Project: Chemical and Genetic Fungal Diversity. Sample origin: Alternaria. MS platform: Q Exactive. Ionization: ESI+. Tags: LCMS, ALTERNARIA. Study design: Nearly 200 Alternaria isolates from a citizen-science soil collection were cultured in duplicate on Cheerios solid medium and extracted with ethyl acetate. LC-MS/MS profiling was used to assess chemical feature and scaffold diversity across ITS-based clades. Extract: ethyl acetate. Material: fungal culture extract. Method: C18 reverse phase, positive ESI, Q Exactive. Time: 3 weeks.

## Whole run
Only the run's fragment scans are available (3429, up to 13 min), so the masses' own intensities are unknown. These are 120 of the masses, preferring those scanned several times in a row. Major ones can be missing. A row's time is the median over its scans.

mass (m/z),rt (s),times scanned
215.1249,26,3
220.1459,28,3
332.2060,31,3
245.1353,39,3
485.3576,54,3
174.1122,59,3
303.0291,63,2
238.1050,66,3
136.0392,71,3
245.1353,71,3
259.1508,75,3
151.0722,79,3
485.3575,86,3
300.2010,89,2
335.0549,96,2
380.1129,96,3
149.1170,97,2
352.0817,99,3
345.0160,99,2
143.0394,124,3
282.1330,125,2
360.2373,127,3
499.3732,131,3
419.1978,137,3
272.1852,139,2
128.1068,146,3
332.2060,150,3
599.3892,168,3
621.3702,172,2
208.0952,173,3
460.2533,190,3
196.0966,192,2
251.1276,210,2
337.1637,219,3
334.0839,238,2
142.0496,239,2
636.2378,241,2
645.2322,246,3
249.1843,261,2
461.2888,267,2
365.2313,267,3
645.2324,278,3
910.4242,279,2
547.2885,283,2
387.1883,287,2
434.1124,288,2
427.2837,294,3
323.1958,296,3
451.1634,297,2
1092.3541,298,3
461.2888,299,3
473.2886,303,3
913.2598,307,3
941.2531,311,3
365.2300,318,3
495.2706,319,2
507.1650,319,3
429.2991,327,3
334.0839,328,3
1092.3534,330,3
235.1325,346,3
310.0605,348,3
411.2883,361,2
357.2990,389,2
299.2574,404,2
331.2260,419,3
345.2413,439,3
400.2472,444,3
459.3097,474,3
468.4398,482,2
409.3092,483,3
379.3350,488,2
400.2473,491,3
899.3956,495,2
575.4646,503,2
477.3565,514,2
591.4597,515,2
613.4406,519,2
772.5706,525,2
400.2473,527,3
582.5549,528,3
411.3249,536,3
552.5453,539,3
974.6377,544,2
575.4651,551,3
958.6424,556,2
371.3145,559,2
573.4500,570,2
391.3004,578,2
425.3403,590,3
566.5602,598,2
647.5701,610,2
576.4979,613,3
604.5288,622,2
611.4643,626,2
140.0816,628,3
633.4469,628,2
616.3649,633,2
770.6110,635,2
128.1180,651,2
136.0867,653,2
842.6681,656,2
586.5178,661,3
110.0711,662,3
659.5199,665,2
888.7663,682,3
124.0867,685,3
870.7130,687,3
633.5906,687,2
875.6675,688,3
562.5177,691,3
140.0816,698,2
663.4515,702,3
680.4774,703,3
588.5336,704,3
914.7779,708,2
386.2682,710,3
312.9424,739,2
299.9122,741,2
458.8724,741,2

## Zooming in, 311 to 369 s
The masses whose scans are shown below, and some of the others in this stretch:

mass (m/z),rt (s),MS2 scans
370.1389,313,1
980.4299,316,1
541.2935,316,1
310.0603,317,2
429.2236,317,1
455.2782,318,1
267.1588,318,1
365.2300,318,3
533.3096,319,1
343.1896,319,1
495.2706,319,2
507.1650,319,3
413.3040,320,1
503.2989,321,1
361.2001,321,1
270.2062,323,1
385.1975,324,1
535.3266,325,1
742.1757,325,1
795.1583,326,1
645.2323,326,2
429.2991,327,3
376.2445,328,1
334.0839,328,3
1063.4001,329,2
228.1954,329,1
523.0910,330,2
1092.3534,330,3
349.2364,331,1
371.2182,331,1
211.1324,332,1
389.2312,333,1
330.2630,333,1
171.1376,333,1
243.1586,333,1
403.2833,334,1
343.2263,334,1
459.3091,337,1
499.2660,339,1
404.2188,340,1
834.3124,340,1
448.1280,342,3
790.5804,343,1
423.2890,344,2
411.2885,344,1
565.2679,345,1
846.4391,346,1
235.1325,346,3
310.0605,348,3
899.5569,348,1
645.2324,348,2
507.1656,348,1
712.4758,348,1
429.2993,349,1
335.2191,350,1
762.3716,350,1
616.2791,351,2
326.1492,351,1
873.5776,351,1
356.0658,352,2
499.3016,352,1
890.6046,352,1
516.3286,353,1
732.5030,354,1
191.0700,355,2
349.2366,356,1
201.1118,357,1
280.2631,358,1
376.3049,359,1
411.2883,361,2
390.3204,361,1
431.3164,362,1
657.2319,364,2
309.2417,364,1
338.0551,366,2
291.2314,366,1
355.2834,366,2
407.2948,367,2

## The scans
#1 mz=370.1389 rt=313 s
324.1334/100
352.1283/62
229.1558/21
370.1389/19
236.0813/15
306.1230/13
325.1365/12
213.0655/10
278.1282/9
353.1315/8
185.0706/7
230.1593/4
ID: Ion C19H20N3O5+, likely [M+H]+ of C19H19N3O5; structure open. (p = 1.00).
Annotated peaks:
- 370.1389 precursor
- 352.1283 C19H18N3O4+ (H2O lost)
- 324.1334 C18H18N3O3+ (CH2O2 lost)
- 306.1230 C18H16N3O2+ (CH2O2 + H2O lost)
- 278.1282 C17H16N3O+ (C2H4O4 lost)
- 236.0813 C14H10N3O+
- 213.0655 C12H9N2O2+
- 185.0706 C11H9N2O+

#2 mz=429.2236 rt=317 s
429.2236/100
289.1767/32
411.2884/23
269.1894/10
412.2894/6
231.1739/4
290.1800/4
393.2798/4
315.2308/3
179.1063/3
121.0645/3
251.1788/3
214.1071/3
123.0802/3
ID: Ion C23H34NaO6+, likely [M+Na]+ of C23H34O6; structure open. (p = 0.94).
Annotated peaks:
- 429.2236 precursor
- 315.2308 C21H31O2+
- 289.1767 C16H26NaO3+
- 269.1894 C19H25O+
- 251.1788 C19H23+
- 231.1739 C16H23O+
- 179.1063 C11H15O2+
- 123.0802 C8H11O+
- 121.0645 C8H9O+

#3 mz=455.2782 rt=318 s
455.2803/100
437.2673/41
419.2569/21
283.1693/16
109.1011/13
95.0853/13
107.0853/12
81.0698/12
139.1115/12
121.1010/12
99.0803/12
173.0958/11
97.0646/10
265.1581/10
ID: The ion is C28H39O5+. (p = 0.99).
Annotated peaks:
- 455.2803 precursor
- 437.2673 C28H37O4+ (H2O lost)
- 419.2569 C28H35O3+ (2 H2O lost)
- 283.1693 C19H23O2+
- 265.1581 C19H21O+
- 173.0958 C12H13O+
- 139.1115 C9H15O+
- 109.1011 C8H13+
- 107.0853 C8H11+
- 99.0803 C6H11O+
- 97.0646 C6H9O+
- 95.0853 C7H11+
- 81.0698 C6H9+

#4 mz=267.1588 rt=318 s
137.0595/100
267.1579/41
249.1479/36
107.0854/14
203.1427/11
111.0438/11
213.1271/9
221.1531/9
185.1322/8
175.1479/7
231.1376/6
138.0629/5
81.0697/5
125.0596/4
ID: The ion is C15H23O4+. (p = 1.00).
Annotated peaks:
- 267.1579 precursor
- 249.1479 C15H21O3+ (H2O lost)
- 231.1376 C15H19O2+ (2 H2O lost)
- 221.1531 C14H21O2+ (CH2O2 lost)
- 213.1271 C15H17O+ (3 H2O lost)
- 203.1427 C14H19O+ (CH2O2 + H2O lost)
- 185.1322 C14H17+
- 175.1479 C13H19+ (C2H4O4 lost)
- 137.0595 C8H9O2+
- 125.0596 C7H9O2+
- 111.0438 C6H7O2+
- 107.0854 C8H11+
- 81.0697 C6H9+

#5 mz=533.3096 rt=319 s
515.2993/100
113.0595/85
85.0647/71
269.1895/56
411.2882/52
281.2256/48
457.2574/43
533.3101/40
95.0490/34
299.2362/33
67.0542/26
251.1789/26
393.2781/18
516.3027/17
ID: The ion is C30H45O8+. (p = 0.99).
Annotated peaks:
- 533.3101 precursor
- 515.2993 C30H43O7+ (H2O lost)
- 457.2574 C27H37O6+ (C3H8O2 lost)
- 411.2882 C27H39O3+
- 393.2781 C27H37O2+
- 299.2362 C21H31O+
- 281.2256 C21H29+
- 269.1895 C19H25O+
- 251.1789 C19H23+
- 113.0595 C6H9O2+
- 95.0490 C6H7O+
- 85.0647 C5H9O+
- 67.0542 C5H7+

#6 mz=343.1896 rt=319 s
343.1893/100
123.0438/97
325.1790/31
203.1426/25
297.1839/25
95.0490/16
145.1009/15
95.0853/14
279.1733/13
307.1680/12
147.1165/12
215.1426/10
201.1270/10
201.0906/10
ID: The ion is C21H27O4+. (p = 1.00). Class: Prenol lipids.
Annotated peaks:
- 343.1893 precursor
- 325.1790 C21H25O3+ (H2O lost)
- 307.1680 C21H23O2+ (2 H2O lost)
- 297.1839 C20H25O2+ (CH2O2 lost)
- 279.1733 C20H23O+ (CH2O2 + H2O lost)
- 215.1426 C15H19O+
- 203.1426 C14H19O+
- 201.1270 C14H17O+
- 201.0906 C13H13O2+
- 147.1165 C11H15+
- 145.1009 C11H13+
- 123.0438 C7H7O2+
- 95.0853 C7H11+
- 95.0490 C6H7O+

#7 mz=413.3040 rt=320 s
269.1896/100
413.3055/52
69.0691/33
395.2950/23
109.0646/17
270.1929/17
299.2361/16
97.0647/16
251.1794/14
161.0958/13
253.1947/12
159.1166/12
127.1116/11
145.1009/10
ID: The ion is C27H41O3+. (p = 1.00).
Annotated peaks:
- 413.3055 precursor
- 395.2950 C27H39O2+ (H2O lost)
- 299.2361 C21H31O+
- 269.1896 C19H25O+
- 253.1947 C19H25+
- 251.1794 C19H23+
- 161.0958 C11H13O+
- 159.1166 C12H15+
- 145.1009 C11H13+
- 127.1116 C8H15O+
- 109.0646 C7H9O+
- 97.0647 C6H9O+
- 69.0691 C5H9+

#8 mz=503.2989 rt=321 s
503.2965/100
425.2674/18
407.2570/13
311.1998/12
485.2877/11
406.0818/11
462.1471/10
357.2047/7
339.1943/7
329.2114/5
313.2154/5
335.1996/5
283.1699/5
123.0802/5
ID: The ion is C29H43O7+. (p = 0.99).
Annotated peaks:
- 503.2965 precursor
- 485.2877 C29H41O6+ (H2O lost)
- 425.2674 C27H37O4+ (C2H6O3 lost)
- 407.2570 C27H35O3+
- 357.2047 C22H29O4+
- 339.1943 C22H27O3+
- 329.2114 C21H29O3+
- 313.2154 C21H29O2+
- 311.1998 C21H27O2+
- 123.0802 C8H11O+

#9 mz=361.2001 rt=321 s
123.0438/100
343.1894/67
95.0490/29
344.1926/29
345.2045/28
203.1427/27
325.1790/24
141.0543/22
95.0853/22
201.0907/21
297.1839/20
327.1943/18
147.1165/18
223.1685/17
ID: The ion is C21H29O5+. (p = 1.00). Class: Prenol lipids.
Annotated peaks:
- 343.1894 C21H27O4+ (H2O lost)
- 325.1790 C21H25O3+ (2 H2O lost)
- 297.1839 C20H25O2+ (CH2O2 + H2O lost)
- 223.1685 C14H23O2+
- 203.1427 C14H19O+
- 201.0907 C13H13O2+
- 147.1165 C11H15+
- 141.0543 C7H9O3+
- 123.0438 C7H7O2+
- 95.0853 C7H11+
- 95.0490 C6H7O+

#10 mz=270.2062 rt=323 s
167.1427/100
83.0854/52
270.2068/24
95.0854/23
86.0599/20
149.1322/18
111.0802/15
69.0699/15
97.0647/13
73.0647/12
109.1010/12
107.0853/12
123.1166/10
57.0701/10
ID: The ion is C15H28NO3+. (p = 0.96).
Annotated peaks:
- 270.2068 precursor
- 167.1427 C11H19O+
- 149.1322 C11H17+
- 123.1166 C9H15+
- 111.0802 C7H11O+
- 109.1010 C8H13+
- 107.0853 C8H11+
- 97.0647 C6H9O+
- 95.0854 C7H11+
- 86.0599 C4H8NO+
- 83.0854 C6H11+
- 73.0647 C4H9O+
- 69.0699 C5H9+
- 57.0701 C4H9+

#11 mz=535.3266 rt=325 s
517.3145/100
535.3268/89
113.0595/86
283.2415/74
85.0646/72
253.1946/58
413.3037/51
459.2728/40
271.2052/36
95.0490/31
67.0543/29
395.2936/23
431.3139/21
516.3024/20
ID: Ion C30H47O8+, likely [M+H]+ of C30H46O8; structure open. (p = 0.94).
Annotated peaks:
- 535.3268 precursor
- 517.3145 C30H45O7+ (H2O lost)
- 459.2728 C27H39O6+ (C3H8O2 lost)
- 431.3139 C27H43O4+
- 413.3037 C27H41O3+
- 395.2936 C27H39O2+
- 283.2415 C21H31+
- 271.2052 C19H27O+
- 253.1946 C19H25+
- 113.0595 C6H9O2+
- 95.0490 C6H7O+
- 85.0646 C5H9O+
- 67.0543 C5H7+

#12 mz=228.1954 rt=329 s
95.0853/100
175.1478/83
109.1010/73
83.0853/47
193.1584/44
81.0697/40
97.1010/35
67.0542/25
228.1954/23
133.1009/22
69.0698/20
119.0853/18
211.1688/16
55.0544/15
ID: The ion is C13H26NO2+. (p = 1.00). Class: Fatty Acyls.
Annotated peaks:
- 228.1954 precursor
- 211.1688 C13H23O2+ (NH3 lost)
- 193.1584 C13H21O+ (H2O + NH3 lost)
- 175.1478 C13H19+ (2 H2O + NH3 lost)
- 133.1009 C10H13+
- 119.0853 C9H11+
- 109.1010 C8H13+
- 97.1010 C7H13+
- 95.0853 C7H11+
- 83.0853 C6H11+
- 81.0697 C6H9+
- 69.0698 C5H9+
- 67.0542 C5H7+
- 55.0544 C4H7+

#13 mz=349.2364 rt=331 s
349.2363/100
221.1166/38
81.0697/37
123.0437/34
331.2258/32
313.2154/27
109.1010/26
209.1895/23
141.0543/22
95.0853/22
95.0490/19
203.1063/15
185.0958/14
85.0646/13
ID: The ion is C21H33O4+. (p = 1.00).
Annotated peaks:
- 349.2363 precursor
- 331.2258 C21H31O3+ (H2O lost)
- 313.2154 C21H29O2+ (2 H2O lost)
- 221.1166 C13H17O3+
- 209.1895 C14H25O+
- 203.1063 C13H15O2+
- 185.0958 C13H13O+
- 141.0543 C7H9O3+
- 123.0437 C7H7O2+
- 109.1010 C8H13+
- 95.0853 C7H11+
- 95.0490 C6H7O+
- 85.0646 C5H9O+
- 81.0697 C6H9+

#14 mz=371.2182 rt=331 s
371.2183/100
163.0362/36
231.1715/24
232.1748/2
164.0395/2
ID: Ion C21H32NaO4+, likely [M+Na]+ of C21H32O4; structure open. (p = 0.91).
Possible structures for C21H32O4 [M+Na]+ (probability):
- ACTG toxin B, CC(C)=CCC=C(C)C1CCC(C)(O)C1CC1=C(O)CCC(O)C1=O, p=0.06
- CC(C)=CCCC(C)C1(O)CCC2(C)OC3=C(CC21)C(=O)C(O)CC3, p=0.06
- Tricycloalternarene I, CC(C)=CCCC(C)(O)C1CCC2(C)OC3=C(CC12)C(=O)C(O)CC3, p=0.04
- other, p=0.84
Annotated peaks:
- 371.2183 precursor
- 231.1715 C14H24NaO+
- 163.0362 C7H8NaO3+

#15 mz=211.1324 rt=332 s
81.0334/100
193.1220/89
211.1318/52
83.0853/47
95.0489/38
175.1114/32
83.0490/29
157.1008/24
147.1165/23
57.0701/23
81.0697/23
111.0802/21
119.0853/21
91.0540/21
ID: The ion is C12H19O3+. (p = 1.00).
Annotated peaks:
- 211.1318 precursor
- 193.1220 C12H17O2+ (H2O lost)
- 175.1114 C12H15O+ (2 H2O lost)
- 157.1008 C12H13+ (3 H2O lost)
- 147.1165 C11H15+ (CH2O2 + H2O lost)
- 119.0853 C9H11+ (C3H8O3 lost)
- 111.0802 C7H11O+
- 95.0489 C6H7O+
- 91.0540 C7H7+
- 83.0853 C6H11+
- 83.0490 C5H7O+
- 81.0697 C6H9+
- 81.0334 C5H5O+
- 57.0701 C4H9+

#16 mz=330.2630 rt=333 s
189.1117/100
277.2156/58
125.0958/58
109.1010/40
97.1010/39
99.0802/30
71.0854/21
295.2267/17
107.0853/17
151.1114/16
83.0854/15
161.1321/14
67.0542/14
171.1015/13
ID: Ion C18H36NO4+, likely [M+NH4]+ of C18H32O4; structure open. (p = 0.93).
Annotated peaks:
- 295.2267 C18H31O3+ (H2O + NH3 lost)
- 277.2156 C18H29O2+ (2 H2O + NH3 lost)
- 189.1117 C9H17O4+
- 171.1015 C9H15O3+
- 161.1321 C12H17+
- 151.1114 C10H15O+
- 125.0958 C8H13O+
- 109.1010 C8H13+
- 107.0853 C8H11+
- 99.0802 C6H11O+
- 97.1010 C7H13+
- 83.0854 C6H11+
- 71.0854 C5H11+
- 67.0542 C5H7+

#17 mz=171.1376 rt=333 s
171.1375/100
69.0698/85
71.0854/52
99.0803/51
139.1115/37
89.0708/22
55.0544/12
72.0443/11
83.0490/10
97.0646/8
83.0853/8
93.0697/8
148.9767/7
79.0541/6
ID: The ion is C10H19O2+. (p = 1.00).
Annotated peaks:
- 171.1375 precursor
- 139.1115 C9H15O+ (CH4O lost)
- 99.0803 C6H11O+ (C4H8O lost)
- 97.0646 C6H9O+ (C4H10O lost)
- 93.0697 C7H9+
- 83.0853 C6H11+ (C4H8O2 lost)
- 83.0490 C5H7O+ (C5H12O lost)
- 79.0541 C6H7+
- 71.0854 C5H11+
- 69.0698 C5H9+
- 55.0544 C4H7+

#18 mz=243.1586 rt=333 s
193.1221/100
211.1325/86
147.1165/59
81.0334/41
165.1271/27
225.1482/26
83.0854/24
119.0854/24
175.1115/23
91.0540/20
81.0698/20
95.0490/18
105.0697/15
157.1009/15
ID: Ion C13H23O4+, likely [M+H]+ of C13H22O4; structure open. (p = 0.94).
Annotated peaks:
- 225.1482 C13H21O3+ (H2O lost)
- 211.1325 C12H19O3+ (CH4O lost)
- 193.1221 C12H17O2+
- 175.1115 C12H15O+
- 165.1271 C11H17O+ (C2H6O3 lost)
- 157.1009 C12H13+
- 147.1165 C11H15+
- 119.0854 C9H11+
- 105.0697 C8H9+
- 95.0490 C6H7O+
- 91.0540 C7H7+
- 83.0854 C6H11+
- 81.0698 C6H9+
- 81.0334 C5H5O+

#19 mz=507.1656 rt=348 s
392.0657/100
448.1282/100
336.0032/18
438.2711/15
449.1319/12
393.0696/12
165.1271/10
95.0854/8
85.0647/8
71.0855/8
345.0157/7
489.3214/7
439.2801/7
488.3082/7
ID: By mass alone: 165.1271 C11H17O+, 95.0854 C7H11+, 85.0647 C5H9O+, 71.0855 C5H11+.

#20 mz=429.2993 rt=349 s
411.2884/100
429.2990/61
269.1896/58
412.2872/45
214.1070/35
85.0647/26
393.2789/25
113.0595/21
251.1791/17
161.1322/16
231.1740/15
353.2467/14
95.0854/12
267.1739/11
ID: Ion C27H41O4+, likely [M+H]+ of C27H40O4; structure open. (p = 0.78). Class: Steroids and steroid derivatives.
Annotated peaks:
- 429.2990 precursor
- 411.2884 C27H39O3+ (H2O lost)
- 393.2789 C27H37O2+ (2 H2O lost)
- 353.2467 C24H33O2+ (C3H8O2 lost)
- 269.1896 C19H25O+
- 267.1739 C19H23O+
- 251.1791 C19H23+
- 231.1740 C16H23O+
- 161.1322 C12H17+
- 113.0595 C6H9O2+
- 95.0854 C7H11+
- 85.0647 C5H9O+

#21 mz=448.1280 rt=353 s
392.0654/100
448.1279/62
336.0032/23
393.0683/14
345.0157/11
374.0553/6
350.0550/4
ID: Likely metal adduct ion. (p = 0.50)

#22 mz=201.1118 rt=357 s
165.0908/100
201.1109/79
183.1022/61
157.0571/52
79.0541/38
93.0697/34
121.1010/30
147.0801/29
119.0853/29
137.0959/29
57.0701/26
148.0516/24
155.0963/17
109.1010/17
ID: Ion C10H17O4+, likely [M+H]+ of C10H16O4; structure open. (p = 0.79).
Annotated peaks:
- 201.1109 precursor
- 183.1022 C10H15O3+ (H2O lost)
- 165.0908 C10H13O2+ (2 H2O lost)
- 147.0801 C10H11O+ (3 H2O lost)
- 137.0959 C9H13O+ (CH2O2 + H2O lost)
- 119.0853 C9H11+
- 109.1010 C8H13+ (C2H4O4 lost)
- 93.0697 C7H9+
- 79.0541 C6H7+
- 57.0701 C4H9+

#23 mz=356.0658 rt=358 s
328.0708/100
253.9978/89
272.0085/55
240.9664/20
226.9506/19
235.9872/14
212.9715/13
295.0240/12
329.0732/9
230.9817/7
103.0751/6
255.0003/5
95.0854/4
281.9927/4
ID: Mass differences fit CO to 328.0708. By mass alone: 103.0751 C5H11O2+.

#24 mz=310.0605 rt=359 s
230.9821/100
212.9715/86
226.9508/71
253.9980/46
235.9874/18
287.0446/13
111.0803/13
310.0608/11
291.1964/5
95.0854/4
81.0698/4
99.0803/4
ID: Likely inorganic or metal-containing ion. (p = 0.80)

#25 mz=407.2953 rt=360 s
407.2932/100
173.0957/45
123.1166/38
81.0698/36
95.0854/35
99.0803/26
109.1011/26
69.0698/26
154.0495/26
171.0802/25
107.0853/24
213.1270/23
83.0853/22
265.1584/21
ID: Tentative composition C28H39O2+. (p = 0.74).
Possible structures for C28H42O4 [M+H-2H2O]+ (probability):
- CC(C)C(C)C=CC(C)C1CC(=O)C2=C3C(O)C4OC45CC(O)CCC5(C)C3CCC21C, p=0.05
- CC(C)C(C)C=CC(C)C1CC2OC23C2=CC(=O)C4(O)CC(O)CCC4(C)C2CCC13C, p=0.05
- other, p=0.90
Annotated peaks:
- 407.2932 precursor
- 265.1584 C19H21O+
- 213.1270 C15H17O+
- 173.0957 C12H13O+
- 171.0802 C12H11O+
- 123.1166 C9H15+
- 109.1011 C8H13+
- 107.0853 C8H11+
- 99.0803 C6H11O+
- 95.0854 C7H11+
- 83.0853 C6H11+
- 81.0698 C6H9+
- 69.0698 C5H9+

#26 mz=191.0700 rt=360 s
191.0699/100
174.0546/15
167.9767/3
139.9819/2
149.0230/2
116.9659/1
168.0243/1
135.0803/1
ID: The ion is C11H11O3+. A better scan would help confirm this.

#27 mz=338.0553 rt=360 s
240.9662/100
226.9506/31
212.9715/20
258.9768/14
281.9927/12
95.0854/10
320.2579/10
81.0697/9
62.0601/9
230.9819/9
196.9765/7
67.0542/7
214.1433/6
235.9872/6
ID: Likely inorganic or metal-containing ion. (p = 0.80)

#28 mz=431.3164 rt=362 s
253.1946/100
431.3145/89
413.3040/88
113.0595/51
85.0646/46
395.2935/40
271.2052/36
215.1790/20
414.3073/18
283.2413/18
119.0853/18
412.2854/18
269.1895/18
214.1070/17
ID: Ion C27H43O4+, likely [M+H]+ of C27H42O4; structure open. (p = 0.81).
Annotated peaks:
- 431.3145 precursor
- 413.3040 C27H41O3+ (H2O lost)
- 395.2935 C27H39O2+ (2 H2O lost)
- 283.2413 C21H31+
- 271.2052 C19H27O+
- 269.1895 C19H25O+
- 253.1946 C19H25+
- 215.1790 C16H23+
- 119.0853 C9H11+
- 113.0595 C6H9O2+
- 85.0646 C5H9O+

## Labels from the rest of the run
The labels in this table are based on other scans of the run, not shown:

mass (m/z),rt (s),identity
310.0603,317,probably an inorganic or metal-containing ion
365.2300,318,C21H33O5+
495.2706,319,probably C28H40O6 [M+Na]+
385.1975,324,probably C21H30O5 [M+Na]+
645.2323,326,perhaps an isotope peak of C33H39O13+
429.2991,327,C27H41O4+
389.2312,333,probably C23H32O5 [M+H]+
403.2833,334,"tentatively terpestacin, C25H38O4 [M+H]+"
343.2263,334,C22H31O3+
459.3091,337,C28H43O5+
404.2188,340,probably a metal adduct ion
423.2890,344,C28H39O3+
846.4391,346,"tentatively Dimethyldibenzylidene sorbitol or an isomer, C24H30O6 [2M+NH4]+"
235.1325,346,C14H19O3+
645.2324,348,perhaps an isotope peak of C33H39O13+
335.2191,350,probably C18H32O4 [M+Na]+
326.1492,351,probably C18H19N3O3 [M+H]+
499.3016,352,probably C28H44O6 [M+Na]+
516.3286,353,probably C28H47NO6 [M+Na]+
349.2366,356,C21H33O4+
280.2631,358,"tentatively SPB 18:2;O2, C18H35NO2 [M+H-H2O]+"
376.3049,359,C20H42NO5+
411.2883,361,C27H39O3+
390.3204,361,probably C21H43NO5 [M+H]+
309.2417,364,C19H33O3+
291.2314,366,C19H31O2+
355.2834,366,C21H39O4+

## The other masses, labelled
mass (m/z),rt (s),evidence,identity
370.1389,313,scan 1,probably C19H19N3O5 [M+H]+
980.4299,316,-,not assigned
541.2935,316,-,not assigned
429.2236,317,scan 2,probably C23H34O6 [M+Na]+
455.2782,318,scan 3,C28H39O5+
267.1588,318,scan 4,C15H23O4+
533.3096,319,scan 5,C30H45O8+
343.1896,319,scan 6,C21H27O4+
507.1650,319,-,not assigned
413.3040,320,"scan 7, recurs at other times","C27H41O3+ (perhaps background, or a peak's tail)"
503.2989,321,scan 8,C29H43O7+
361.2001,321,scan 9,C21H29O5+
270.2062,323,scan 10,C15H28NO3+
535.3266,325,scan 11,probably C30H46O8 [M+H]+
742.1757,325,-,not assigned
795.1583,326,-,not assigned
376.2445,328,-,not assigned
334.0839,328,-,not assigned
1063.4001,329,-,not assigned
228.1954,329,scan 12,C13H26NO2+
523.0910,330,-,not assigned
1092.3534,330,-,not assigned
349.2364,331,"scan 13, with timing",probably [M+H]+ of the molecule that gives 371.2182 (C21H32O4)
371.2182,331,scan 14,probably C21H32O4 [M+Na]+
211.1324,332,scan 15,C12H19O3+
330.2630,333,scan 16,probably C18H32O4 [M+NH4]+
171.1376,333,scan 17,C10H19O2+
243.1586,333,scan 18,probably C13H22O4 [M+H]+
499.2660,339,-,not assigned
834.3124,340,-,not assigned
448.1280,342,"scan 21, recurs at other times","probably a metal adduct ion (perhaps background, or a peak's tail)"
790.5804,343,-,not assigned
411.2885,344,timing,probably [M+H-H2O]+ of the molecule that gives 429.2993 (C27H40O4)
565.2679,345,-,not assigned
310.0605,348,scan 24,probably an inorganic or metal-containing ion
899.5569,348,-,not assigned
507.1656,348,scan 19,not assigned
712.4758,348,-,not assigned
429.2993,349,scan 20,probably C27H40O4 [M+H]+
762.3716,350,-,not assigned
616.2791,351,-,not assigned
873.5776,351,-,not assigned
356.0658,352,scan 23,not assigned
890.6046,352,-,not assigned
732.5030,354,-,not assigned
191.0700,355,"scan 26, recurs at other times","probably C11H11O3+ (perhaps background, or a peak's tail)"
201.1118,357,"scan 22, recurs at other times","probably C10H16O4 [M+H]+ (perhaps background, or a peak's tail)"
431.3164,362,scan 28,probably C27H42O4 [M+H]+
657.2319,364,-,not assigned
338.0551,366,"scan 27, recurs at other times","probably an inorganic or metal-containing ion (perhaps background, or a peak's tail)"
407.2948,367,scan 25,tentatively C28H39O2+

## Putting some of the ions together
- At 331 s, 2 masses probably come from one molecule, C21H32O4: 371.2182 [M+Na]+ and 349.2364 [M+H]+.
- At 349 s, 2 masses probably come from one molecule, C27H40O4: 429.2993 [M+H]+ and 411.2885 [M+H-H2O]+.